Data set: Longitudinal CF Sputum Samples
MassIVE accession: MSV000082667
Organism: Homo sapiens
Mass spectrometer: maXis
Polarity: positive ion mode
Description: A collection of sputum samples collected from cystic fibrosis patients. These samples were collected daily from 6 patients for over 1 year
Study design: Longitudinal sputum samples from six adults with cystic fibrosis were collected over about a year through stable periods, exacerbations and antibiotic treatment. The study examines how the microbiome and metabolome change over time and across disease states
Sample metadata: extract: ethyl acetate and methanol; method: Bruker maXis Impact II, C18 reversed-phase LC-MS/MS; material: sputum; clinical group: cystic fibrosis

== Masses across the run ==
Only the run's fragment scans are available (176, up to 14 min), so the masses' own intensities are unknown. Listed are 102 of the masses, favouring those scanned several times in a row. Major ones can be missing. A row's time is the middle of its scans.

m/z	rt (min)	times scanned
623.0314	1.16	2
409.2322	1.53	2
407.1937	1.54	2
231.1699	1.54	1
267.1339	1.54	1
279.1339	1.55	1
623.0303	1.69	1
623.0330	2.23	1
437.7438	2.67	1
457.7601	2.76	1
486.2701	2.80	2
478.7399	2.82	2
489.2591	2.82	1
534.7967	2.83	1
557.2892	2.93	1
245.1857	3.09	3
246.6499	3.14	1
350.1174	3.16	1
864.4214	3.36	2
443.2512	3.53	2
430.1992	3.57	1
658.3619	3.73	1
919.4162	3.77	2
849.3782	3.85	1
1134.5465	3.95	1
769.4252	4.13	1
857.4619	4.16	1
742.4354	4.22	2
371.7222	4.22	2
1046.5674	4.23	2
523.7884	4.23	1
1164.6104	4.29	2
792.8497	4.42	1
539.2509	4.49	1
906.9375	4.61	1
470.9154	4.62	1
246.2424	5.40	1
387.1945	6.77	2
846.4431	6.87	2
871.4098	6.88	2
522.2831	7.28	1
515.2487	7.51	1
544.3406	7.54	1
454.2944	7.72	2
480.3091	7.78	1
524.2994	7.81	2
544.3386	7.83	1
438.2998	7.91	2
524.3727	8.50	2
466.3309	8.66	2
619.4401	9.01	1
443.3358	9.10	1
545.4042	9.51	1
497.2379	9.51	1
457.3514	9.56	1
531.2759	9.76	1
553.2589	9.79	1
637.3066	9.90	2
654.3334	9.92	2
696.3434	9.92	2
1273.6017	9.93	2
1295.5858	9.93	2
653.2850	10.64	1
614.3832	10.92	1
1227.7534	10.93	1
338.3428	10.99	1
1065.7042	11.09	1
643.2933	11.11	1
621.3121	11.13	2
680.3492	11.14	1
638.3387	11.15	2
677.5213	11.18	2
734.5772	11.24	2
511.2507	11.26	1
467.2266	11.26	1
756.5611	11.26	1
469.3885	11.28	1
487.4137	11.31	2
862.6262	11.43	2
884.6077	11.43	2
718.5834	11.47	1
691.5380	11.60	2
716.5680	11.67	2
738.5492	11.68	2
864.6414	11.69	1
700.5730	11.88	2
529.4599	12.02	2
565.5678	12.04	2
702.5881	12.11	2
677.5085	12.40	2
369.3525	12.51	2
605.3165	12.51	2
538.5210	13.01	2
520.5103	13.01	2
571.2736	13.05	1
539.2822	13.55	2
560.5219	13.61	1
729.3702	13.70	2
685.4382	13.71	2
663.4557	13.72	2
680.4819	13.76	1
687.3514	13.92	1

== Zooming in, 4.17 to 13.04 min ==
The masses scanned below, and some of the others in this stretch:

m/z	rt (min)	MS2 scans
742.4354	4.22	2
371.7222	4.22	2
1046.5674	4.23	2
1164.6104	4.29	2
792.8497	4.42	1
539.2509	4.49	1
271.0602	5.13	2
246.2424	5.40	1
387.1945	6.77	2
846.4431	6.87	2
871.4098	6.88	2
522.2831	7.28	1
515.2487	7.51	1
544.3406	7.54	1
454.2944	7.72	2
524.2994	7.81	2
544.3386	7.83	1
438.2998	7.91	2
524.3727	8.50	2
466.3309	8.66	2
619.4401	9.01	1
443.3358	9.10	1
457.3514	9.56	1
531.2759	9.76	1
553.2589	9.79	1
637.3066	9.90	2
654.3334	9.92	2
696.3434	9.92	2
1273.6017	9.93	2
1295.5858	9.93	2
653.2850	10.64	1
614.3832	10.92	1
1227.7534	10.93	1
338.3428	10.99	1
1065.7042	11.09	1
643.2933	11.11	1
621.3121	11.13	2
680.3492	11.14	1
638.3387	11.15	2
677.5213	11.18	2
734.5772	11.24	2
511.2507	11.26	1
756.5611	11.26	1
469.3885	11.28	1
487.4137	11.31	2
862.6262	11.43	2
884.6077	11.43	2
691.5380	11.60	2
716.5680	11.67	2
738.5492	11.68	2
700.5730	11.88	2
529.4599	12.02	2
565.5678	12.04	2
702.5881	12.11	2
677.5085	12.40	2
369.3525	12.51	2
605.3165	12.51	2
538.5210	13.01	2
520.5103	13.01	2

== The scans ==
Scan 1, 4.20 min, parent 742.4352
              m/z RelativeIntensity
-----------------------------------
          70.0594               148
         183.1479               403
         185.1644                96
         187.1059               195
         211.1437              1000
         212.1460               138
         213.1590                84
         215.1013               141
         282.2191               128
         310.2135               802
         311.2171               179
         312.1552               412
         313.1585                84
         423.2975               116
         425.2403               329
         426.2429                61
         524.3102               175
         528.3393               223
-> Ion C34H60N7O11+, likely [M+H]+ of C34H59N7O11; structure open.
Fragment ions: 183.1479 = C10H19N2O+ | 185.1644 = C10H21N2O+ | 211.1437 = C11H19N2O2+ | 213.1590 = C11H21N2O2+ | 215.1013 = C9H15N2O4+ | 425.2403 = C20H33N4O6+

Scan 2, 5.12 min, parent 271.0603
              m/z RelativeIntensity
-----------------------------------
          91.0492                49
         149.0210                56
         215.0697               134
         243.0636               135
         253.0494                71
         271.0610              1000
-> Ion formula C15H11O5+; adduct and structure open.
Fragment ions: 215.0697 = C13H11O3+ | 243.0636 = C14H11O4+ | 253.0494 = C15H9O4+ | 271.0610 = precursor

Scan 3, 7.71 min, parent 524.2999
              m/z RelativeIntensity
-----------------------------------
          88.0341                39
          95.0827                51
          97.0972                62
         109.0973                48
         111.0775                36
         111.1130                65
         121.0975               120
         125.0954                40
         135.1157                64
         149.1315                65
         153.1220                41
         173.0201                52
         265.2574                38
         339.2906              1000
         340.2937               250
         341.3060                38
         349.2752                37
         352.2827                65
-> Ion formula C24H47NO9P+; adduct and structure open. Class: Glycerophospholipids.
Fragment ions: 125.0954 = C8H13O+ | 135.1157 = C10H15+ | 149.1315 = C11H17+ | 173.0201 = C3H10O6P+ | 339.2906 = C21H39O3+ | 352.2827 = C21H38NO3+

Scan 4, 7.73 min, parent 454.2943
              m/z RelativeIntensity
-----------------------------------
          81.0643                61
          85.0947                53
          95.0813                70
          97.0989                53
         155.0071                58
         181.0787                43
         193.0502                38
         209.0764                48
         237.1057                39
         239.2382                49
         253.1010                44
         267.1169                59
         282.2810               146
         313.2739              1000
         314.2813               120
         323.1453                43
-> lysophosphatidylethanolamine; LPE 16:0; C21H44NO7P; [M+H]+.
Fragment ions: 313.2739 = C19H37O3+

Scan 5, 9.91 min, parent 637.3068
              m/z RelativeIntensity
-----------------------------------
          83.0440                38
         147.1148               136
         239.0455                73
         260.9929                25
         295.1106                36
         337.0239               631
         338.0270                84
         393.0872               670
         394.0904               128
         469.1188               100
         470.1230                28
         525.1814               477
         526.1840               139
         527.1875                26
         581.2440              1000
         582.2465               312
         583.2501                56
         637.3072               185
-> Best ion formula, uncertain: C33H51O8P2+.
Fragment ions: 239.0455 = C11H12O4P+ | 393.0872 = C15H23O8P2+ | 469.1188 = C21H27O8P2+ | 525.1814 = C25H35O8P2+ | 581.2440 = C29H43O8P2+ | 637.3072 = precursor
Chance of each structure for C33H50O8P2 [M+H]+: CC(C)(C)c1ccc(OP2(=O)OCC3(CO2)COP(=O)(Oc2ccc(C(C)(C)C)cc2C(C)(C)C)OC3)c(C(C)(C)C)c1 (47%) | none of these (53%)

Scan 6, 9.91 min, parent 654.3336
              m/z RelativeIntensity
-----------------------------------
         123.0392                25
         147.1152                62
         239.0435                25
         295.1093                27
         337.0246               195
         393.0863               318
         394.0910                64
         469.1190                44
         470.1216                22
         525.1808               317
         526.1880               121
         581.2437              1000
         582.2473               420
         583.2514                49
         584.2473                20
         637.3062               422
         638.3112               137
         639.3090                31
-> Best ion formula, uncertain: C33H54NO8P2+. The call may need more than this one scan.
Fragment ions: 393.0863 = C15H23O8P2+ | 469.1190 = C21H27O8P2+ | 525.1808 = C25H35O8P2+ | 526.1880 = C25H36O8P2+• | 581.2437 = C29H43O8P2+ | 637.3062 = C33H51O8P2+
Chance of each structure for C33H50O8P2 [M+NH4]+: CC(C)(C)c1ccc(OP2(=O)OCC3(CO2)COP(=O)(Oc2ccc(C(C)(C)C)cc2C(C)(C)C)OC3)c(C(C)(C)C)c1 (30%) | none of these (70%)

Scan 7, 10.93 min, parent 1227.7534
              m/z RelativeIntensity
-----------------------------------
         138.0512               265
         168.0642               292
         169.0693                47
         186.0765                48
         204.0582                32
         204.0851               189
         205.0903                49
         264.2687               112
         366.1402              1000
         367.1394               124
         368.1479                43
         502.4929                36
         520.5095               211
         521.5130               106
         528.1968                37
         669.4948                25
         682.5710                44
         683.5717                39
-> Tentatively CCCCCCCCCCCCCC=CC(O)C(COC1OC(CO)C(OC2OC(CO)C(OC3OC(CO)C(O)C(O)C3NC(C)=O)C(OC3OC(CO)C(O)C(O)C3O)C2O)C(O)C1O)NC(=O)CCCCCCCCCCCCCCC or a related isomer (C60H110N2O23, [M+H]+).
Fragment ions: 168.0642 = C8H10NO3+ | 186.0765 = C8H12NO4+ | 204.0851 = C8H14NO5+ | 264.2687 = C18H34N+ | 366.1402 = C14H24NO10+ | 367.1394 = C18H23O8+ | 368.1479 = C21H22NO5+

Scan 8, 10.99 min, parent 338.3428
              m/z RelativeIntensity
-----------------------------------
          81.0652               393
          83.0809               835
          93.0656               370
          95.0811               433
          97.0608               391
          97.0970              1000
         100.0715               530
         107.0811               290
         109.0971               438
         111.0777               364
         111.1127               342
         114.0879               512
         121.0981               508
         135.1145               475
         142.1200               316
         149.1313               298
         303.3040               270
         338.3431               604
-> Best ion formula, uncertain: C22H44NO+. This scan alone may not settle the call. Much of the strong signal is not assigned to this ion.

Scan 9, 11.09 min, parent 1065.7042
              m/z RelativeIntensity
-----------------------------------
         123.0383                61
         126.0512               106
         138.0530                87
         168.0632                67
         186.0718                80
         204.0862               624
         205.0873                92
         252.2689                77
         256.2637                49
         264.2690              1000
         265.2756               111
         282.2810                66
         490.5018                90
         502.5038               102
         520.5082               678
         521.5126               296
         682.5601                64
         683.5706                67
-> Tentatively CCCCCCCCCCCCCC=CC(O)C(COC1OC(CO)C(OC2OC(CO)C(O)C(OC3OC(CO)C(O)C(O)C3NC(C)=O)C2O)C(O)C1O)NC(=O)CCCCCCCCCCCCCCC or a related isomer (C54H100N2O18, [M+H]+). Class: Sphingolipids.
Fragment ions: 204.0862 = C8H14NO5+ | 252.2689 = C17H34N+ | 256.2637 = C16H34NO+ | 264.2690 = C18H34N+ | 682.5601 = C40H76NO7+
Chance of each structure for C54H100N2O18 [M+H]+: CCCCCCCCCCCCCC=CC(O)C(COC1OC(CO)C(OC2OC(CO)C(O)C(OC3OC(CO)C(O)C(O)C3NC(C)=O)C2O)C(O)C1O)NC(=O)CCCCCCCCCCCCCCC (18%) | GA2 d18:1/16:0, CCCCCCCCCCCCCC=CC(O)C(COC1OC(CO)C(OC2OC(CO)C(OC3OC(CO)C(O)C(O)C3NC(C)=O)C(O)C2O)C(O)C1O)NC(=O)CCCCCCCCCCCCCCC (17%) | none of these (65%)

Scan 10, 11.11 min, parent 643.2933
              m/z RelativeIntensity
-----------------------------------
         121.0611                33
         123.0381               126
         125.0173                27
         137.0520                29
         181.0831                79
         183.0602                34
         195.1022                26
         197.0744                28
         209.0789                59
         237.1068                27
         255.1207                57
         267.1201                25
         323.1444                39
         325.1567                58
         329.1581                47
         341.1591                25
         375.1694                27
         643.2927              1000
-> Ion formula C33H50NaO7P2+; adduct and structure open. This ion alone may not settle the call.

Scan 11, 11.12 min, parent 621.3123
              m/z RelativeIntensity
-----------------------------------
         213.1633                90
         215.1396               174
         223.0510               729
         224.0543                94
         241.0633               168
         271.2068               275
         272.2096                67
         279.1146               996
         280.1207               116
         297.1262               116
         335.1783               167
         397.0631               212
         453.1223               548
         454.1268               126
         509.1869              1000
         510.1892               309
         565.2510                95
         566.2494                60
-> Ion C33H51O7P2+, likely [M+H]+ of C33H50O7P2; structure open. Class: Benzene and substituted derivatives.
Fragment ions: 213.1633 = C16H21+ | 223.0510 = C11H12O3P+ | 297.1262 = C22H17O+ | 453.1223 = C21H27O7P2+ | 509.1869 = C25H35O7P2+

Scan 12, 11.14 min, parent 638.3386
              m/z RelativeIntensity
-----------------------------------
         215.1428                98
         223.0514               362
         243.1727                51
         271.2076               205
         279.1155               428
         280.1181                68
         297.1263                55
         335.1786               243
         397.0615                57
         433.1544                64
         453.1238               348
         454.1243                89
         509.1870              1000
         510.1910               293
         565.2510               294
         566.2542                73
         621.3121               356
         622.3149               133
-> Appears at about the same time as scan 11, and the two masses fit one molecule, C33H50O7P2, as [M+H]+ there and [M+NH4]+ here. Tentatively CC(C)(C)c1ccc(OP2OCC3(CO2)COP(=O)(Oc2ccc(C(C)(C)C)cc2C(C)(C)C)OC3)c(C(C)(C)C)c1 (C33H50O7P2, [M+NH4]+).
Fragment ions: 215.1428 = C15H19O+ | 223.0514 = C11H12O3P+ | 243.1727 = C17H23O+ | 279.1155 = C22H15+ | 297.1263 = C22H17O+ | 335.1786 = C26H23+ | 397.0615 = C17H19O7P2+ | 433.1544 = C19H31O7P2+ | 453.1238 = C21H27O7P2+ | 509.1870 = C25H35O7P2+ | 621.3121 = C33H51O7P2+
Chance of each structure for C33H50O7P2 [M+NH4]+: CC(C)(C)c1ccc(OP2OCC3(CO2)COP(=O)(Oc2ccc(C(C)(C)C)cc2C(C)(C)C)OC3)c(C(C)(C)C)c1 (53%) | none of these (47%)

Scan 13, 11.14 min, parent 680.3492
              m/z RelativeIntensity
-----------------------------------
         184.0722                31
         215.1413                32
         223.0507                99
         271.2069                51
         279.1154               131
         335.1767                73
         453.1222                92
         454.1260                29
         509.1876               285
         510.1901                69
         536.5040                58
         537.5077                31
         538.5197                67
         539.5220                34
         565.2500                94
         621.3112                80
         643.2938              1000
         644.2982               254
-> No annotation.

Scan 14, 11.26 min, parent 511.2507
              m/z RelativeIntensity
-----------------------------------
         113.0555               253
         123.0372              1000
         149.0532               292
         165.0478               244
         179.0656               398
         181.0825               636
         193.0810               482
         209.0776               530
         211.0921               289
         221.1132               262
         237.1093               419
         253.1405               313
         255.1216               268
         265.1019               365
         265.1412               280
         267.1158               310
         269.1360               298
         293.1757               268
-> Best ion formula, uncertain: C22H35N6O8+. The call may need more than this one scan.
Fragment ions: 179.0656 = C5H11N2O5+ | 193.0810 = C6H13N2O5+ | 237.1093 = C9H13N6O2+ | 253.1405 = C10H17N6O2+ | 255.1216 = C13H19O5+ | 293.1757 = C17H25O4+
Chance of each structure for C22H34N6O8 [M+H]+: CC(NC(=O)C1CCCN1C(=O)CNC(=O)C1CC(O)CN1C(=O)C1CCCN1C(=O)CN)C(=O)O (32%) | none of these (68%)

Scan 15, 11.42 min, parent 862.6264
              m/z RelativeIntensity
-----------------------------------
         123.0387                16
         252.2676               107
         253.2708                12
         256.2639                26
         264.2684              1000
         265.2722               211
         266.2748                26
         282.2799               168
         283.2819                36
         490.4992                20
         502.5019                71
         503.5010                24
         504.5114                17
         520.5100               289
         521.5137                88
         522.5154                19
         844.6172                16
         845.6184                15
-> Hex2Cer 18:1;O2/16:0, C46H87NO13, [M+H]+ (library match). Double-bond positions are not determined. Class: dihexosylceramide.
Fragment ions: 252.2676 = C17H34N+ | 256.2639 = C16H34NO+ | 264.2684 = C18H34N+ | 282.2799 = C18H36NO+ | 490.4992 = C33H64NO+ | 504.5114 = C34H66NO+ | 520.5100 = C34H66NO2+ | 844.6172 = C46H86NO12+

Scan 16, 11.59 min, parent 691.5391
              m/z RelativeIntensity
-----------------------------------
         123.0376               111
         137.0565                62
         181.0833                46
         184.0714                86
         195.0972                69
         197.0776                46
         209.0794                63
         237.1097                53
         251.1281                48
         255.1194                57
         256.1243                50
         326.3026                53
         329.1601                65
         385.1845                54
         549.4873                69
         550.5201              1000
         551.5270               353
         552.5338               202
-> Best ion formula, uncertain: C37H76N2O7P+.
Fragment ions: 209.0794 = C11H13O4+ | 251.1281 = C14H19O4+ | 326.3026 = C20H40NO2+ | 550.5201 = C35H68NO3+ | 552.5338 = C35H70NO3+

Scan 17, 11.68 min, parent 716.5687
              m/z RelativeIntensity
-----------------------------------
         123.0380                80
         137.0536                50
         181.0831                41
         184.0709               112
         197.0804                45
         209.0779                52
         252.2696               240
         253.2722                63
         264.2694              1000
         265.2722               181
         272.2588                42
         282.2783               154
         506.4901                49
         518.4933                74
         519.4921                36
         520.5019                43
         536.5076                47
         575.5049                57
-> Level 3: C40H77NO9 | [M+H]+ | HexCer 34:1;O3 or isomer. Belongs to hexosylceramide.
Fragment ions: 264.2694 = C18H34N+ | 272.2588 = C16H34NO2+ | 282.2783 = C18H36NO+ | 506.4901 = C33H64NO2+

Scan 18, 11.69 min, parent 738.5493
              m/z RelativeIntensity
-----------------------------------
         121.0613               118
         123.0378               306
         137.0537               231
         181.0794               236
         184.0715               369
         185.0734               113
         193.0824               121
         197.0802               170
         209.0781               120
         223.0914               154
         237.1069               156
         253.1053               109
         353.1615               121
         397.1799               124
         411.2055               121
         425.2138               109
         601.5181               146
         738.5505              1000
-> Comes out with scan 17, and together they fit one molecule, C40H77NO9, as [M+H]+ there and [M+Na]+ here. Without that clue: Lipid: PC O-34:5 (C42H76NO7P, [M+H]+). Sum composition; the individual chains are not resolved.
Fragment ions: 197.0802 = C10H13O4+ | 601.5181 = C39H69O4+

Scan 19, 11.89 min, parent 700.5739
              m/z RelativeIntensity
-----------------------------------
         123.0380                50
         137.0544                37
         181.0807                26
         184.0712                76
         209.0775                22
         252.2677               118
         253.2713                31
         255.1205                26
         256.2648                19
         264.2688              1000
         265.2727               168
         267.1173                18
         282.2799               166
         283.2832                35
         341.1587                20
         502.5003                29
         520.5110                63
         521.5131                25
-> Fragments are those of a hexosylceramide. Mass fits HexCer 18:1;O2/16:0, C40H77NO8, as [M+H]+.
Fragment ions: 252.2677 = C17H34N+ | 264.2688 = C18H34N+ | 282.2799 = C18H36NO+

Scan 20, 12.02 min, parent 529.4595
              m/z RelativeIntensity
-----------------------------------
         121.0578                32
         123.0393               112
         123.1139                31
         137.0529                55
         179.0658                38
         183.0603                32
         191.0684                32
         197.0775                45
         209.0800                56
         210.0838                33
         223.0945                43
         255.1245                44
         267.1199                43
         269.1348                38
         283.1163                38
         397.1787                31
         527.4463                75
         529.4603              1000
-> Best ion formula, uncertain: C33H62NaO3+. This ion alone may not settle the call.

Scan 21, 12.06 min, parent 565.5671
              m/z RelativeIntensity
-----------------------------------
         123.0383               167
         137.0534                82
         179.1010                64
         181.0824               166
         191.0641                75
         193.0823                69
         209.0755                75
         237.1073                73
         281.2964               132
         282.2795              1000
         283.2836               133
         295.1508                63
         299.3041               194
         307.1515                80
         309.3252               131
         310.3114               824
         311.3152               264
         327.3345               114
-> Best ion formula, uncertain: C36H73N2O2+. This scan alone may not settle the call.
Fragment ions: 282.2795 = C18H36NO+ | 299.3041 = C18H39N2O+ | 309.3252 = C20H41N2+ | 310.3114 = C20H40NO+ | 327.3345 = C20H43N2O+
Chance of each structure for C36H72N2O2 [M+H]+: N-[2-(hexadecanoylamino)ethyl]octadecanamide, CCCCCCCCCCCCCCCCCC(=O)NCCNC(=O)CCCCCCCCCCCCCCC (15%) | N-[4-(hexadecanoylamino)butyl]hexadecanamide, CCCCCCCCCCCCCCCC(=O)NCCCCNC(=O)CCCCCCCCCCCCCCC (7%) | none of these (78%)

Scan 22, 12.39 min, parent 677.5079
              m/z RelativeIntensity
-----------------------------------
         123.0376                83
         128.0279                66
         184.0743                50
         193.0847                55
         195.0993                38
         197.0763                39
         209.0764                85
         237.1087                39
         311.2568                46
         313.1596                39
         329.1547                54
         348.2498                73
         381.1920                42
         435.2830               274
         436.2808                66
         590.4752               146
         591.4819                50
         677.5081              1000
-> Best ion formula, uncertain: C37H70N2NaO7+. The call may need more than this one scan.
Fragment ions: 193.0847 = C11H13O3+ | 195.0993 = C9H16NaO3+ | 197.0763 = C5H13N2O6+ | 209.0764 = C6H13N2O6+ | 348.2498 = C19H35NNaO3+ | 435.2830 = C22H40N2NaO5+ | 677.5081 = precursor
Chance of each structure for C37H70N2O7 [M+Na]+: CC(C)CCCCCCCCCCCC(=O)OC(CCCCCCCCCCCC(C)C)CC(=O)NCC(=O)NC(CO)C(=O)O (26%) | NAGlySer 15:0/17:0, CCCCCCCCCCCCCCC(=O)OC(CCCCCCCC)CCCCCCCC(=O)NCC(=O)NC(CO)C(=O)O (4%) | CCCC(C)CCCCCCCCCC(CC(=O)NCC(=O)NC(CO)C(=O)O)OC(=O)CCCCCCCCCCCC(C)C (3%) | none of these (67%)

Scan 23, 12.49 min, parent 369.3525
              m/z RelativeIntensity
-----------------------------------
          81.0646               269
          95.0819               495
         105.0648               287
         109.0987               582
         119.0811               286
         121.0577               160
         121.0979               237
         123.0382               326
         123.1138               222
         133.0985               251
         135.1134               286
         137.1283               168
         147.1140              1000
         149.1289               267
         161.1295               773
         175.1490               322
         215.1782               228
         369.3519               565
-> Ion formula C27H45+; adduct and structure open. Much of the strong signal is not assigned to this ion.

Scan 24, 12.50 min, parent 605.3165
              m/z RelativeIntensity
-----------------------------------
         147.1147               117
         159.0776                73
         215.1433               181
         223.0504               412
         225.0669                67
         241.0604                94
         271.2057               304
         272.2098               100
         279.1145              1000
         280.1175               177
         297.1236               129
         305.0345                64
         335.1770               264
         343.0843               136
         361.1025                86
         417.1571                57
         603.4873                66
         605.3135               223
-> Formula C33H50O6P2, ion [M+H]+. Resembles Bis (2,4-di-tert-butylphenyl) pentaerythritol diphosphite (CC(C)(C)c1ccc(OP2OCC3(CO2)COP(Oc2ccc(C(C)(C)C)cc2C(C)(C)C)OC3)c(C(C)(C)C)c1) but not peak for peak; possibly an isomer.
Fragment ions: 215.1433 = C15H19O+ | 223.0504 = C11H12O3P+ | 271.2057 = C19H27O+ | 335.1770 = C19H28O3P+ | 605.3135 = precursor

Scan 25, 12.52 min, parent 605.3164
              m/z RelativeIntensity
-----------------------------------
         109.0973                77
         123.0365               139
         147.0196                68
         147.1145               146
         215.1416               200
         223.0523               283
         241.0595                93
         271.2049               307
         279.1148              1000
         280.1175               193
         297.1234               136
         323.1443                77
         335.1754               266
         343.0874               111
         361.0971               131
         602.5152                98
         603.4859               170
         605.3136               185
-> Tentatively Bis (2,4-di-tert-butylphenyl) pentaerythritol diphosphite, CC(C)(C)c1ccc(OP2OCC3(CO2)COP(Oc2ccc(C(C)(C)C)cc2C(C)(C)C)OC3)c(C(C)(C)C)c1 (C33H50O6P2, [M+H]+). Class: Benzene and substituted derivatives.
Fragment ions: 147.0196 = C5H8O3P+ | 215.1416 = C15H19O+ | 271.2049 = C19H27O+ | 361.0971 = C15H23O6P2+ | 605.3136 = precursor
Chance of each structure for C33H50O6P2 [M+H]+: Bis (2,4-di-tert-butylphenyl) pentaerythritol diphosphite, CC(C)(C)c1ccc(OP2OCC3(CO2)COP(Oc2ccc(C(C)(C)C)cc2C(C)(C)C)OC3)c(C(C)(C)C)c1 (67%) | CC(C)(C)c1ccc(C(C)(C)C)c(OP2OCC3(CO2)COP(Oc2cc(C(C)(C)C)ccc2C(C)(C)C)OC3)c1 (5%) | none of these (28%)

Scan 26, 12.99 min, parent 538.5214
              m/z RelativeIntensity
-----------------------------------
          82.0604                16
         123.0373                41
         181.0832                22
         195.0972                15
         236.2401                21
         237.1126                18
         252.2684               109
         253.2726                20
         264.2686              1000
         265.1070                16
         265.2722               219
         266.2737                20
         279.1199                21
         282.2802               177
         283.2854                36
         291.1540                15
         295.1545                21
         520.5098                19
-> Level 3: Cer 18:1;O2/16:0 | C34H67NO3 | [M+H]+. Double-bond positions are not determined.
Fragment ions: 252.2684 = C17H34N+ | 264.2686 = C18H34N+ | 282.2802 = C18H36NO+

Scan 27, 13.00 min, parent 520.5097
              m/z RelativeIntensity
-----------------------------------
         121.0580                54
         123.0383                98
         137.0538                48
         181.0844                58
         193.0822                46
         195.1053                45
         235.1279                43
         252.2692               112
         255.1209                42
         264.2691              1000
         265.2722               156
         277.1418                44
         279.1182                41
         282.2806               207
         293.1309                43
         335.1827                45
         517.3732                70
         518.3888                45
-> Appears at about the same time as scan 26, and together they fit one molecule, C34H67NO3, as [M+H]+ there and [M+H-H2O]+ here. Cer 18:1;O2/16:0, C34H67NO3, [M+H-H2O]+; ceramide by its class-specific fragments.
Fragment ions: 252.2692 = C17H34N+ | 264.2691 = C18H34N+

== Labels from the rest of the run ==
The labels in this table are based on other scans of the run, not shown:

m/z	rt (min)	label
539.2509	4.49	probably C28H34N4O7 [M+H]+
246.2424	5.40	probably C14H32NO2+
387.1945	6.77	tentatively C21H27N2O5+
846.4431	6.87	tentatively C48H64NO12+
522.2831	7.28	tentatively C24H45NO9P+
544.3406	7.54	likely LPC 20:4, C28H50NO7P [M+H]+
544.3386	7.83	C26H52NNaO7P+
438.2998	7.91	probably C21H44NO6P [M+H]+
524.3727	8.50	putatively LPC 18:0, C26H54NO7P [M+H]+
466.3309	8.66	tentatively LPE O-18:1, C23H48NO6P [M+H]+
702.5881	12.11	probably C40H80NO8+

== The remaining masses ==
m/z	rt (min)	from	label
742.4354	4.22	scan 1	probably C34H59N7O11 [M+H]+
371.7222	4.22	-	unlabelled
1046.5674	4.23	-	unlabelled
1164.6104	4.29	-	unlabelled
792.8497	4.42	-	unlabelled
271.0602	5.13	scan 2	C15H11O5+
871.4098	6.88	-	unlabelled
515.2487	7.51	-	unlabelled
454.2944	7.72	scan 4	LPE 16:0, C21H44NO7P [M+H]+
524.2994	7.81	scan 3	C24H47NO9P+
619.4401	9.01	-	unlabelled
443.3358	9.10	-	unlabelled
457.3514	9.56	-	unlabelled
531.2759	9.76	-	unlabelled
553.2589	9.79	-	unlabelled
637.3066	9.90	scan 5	tentatively C33H51O8P2+
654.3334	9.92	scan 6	tentatively C33H54NO8P2+
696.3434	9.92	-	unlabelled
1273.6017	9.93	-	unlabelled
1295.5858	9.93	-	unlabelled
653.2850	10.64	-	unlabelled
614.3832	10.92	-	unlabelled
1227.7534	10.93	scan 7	tentatively CCCCCCCCCCCCCC=CC(O)C(COC1OC(CO)C(OC2OC(CO)C(OC3OC(CO)C(O)C(O)C3NC(C)=O)C(OC3OC(CO)C(O)C(O)C3O)C2O)C(O)C1O)NC(=O)CCCCCCCCCCCCCCC or an isomer, C60H110N2O23 [M+H]+
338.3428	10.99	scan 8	tentatively C22H44NO+ (the spectrum may be mixed)
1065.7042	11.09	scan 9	tentatively CCCCCCCCCCCCCC=CC(O)C(COC1OC(CO)C(OC2OC(CO)C(O)C(OC3OC(CO)C(O)C(O)C3NC(C)=O)C2O)C(O)C1O)NC(=O)CCCCCCCCCCCCCCC or an isomer, C54H100N2O18 [M+H]+
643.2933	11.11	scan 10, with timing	probably [M+Na]+ of the molecule that gives 638.3387 (C33H50O7P2), usually a lab contaminant
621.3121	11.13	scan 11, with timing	probably [M+H]+ of the molecule that gives 638.3387 (C33H50O7P2), usually a lab contaminant
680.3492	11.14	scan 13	unlabelled
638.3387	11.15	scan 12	tentatively CC(C)(C)c1ccc(OP2OCC3(CO2)COP(=O)(Oc2ccc(C(C)(C)C)cc2C(C)(C)C)OC3)c(C(C)(C)C)c1, C33H50O7P2 [M+NH4]+, usually a lab contaminant
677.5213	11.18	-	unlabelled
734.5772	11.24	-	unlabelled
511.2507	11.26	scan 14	tentatively C22H35N6O8+
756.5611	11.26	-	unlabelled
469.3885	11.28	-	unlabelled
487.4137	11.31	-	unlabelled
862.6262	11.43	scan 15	putatively Hex2Cer 18:1;O2/16:0, C46H87NO13 [M+H]+
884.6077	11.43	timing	probably [M+Na]+ of the molecule that gives 862.6262 (putatively Hex2Cer 18:1;O2/16:0)
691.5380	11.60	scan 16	tentatively C37H76N2O7P+
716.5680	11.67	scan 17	tentatively HexCer 34:1;O3 or an isomer, C40H77NO9 [M+H]+
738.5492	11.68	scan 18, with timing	PC O-34:5, C42H76NO7P [M+H]+, though it may just be [M+Na]+ of the molecule that gives 716.5680 (tentatively HexCer 34:1;O3 or an isomer)
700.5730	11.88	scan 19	HexCer 18:1;O2/16:0, C40H77NO8 [M+H]+
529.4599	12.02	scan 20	tentatively C33H62NaO3+
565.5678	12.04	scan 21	tentatively C36H73N2O2+
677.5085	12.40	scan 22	tentatively C37H70N2NaO7+
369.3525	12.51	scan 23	probably C27H45+ (the spectrum may be mixed)
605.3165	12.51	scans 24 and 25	tentatively Bis (2,4-di-tert-butylphenyl) pentaerythritol diphosphite or an isomer, C33H50O6P2 [M+H]+, usually a lab contaminant
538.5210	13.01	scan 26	Cer 18:1;O2/16:0, C34H67NO3 [M+H]+
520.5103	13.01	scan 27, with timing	probably [M+H-H2O]+ of the molecule that gives 538.5210 (Cer 18:1;O2/16:0)

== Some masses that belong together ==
- At 11.15 min, 3 masses probably come from one molecule, tentatively CC(C)(C)c1ccc(OP2OCC3(CO2)COP(=O)(Oc2ccc(C(C)(C)C)cc2C(C)(C)C)OC3)c(C(C)(C)C)c1 (C33H50O7P2), usually a lab contaminant: 638.3387 [M+NH4]+, 621.3121 [M+H]+ and 643.2933 [M+Na]+.
- At 11.43 min, 2 masses probably come from one molecule, putatively Hex2Cer 18:1;O2/16:0 (C46H87NO13): 862.6262 [M+H]+ and 884.6077 [M+Na]+.
- At 13.01 min, 2 masses probably come from one molecule, Cer 18:1;O2/16:0 (C34H67NO3): 538.5210 [M+H]+ and 520.5103 [M+H-H2O]+.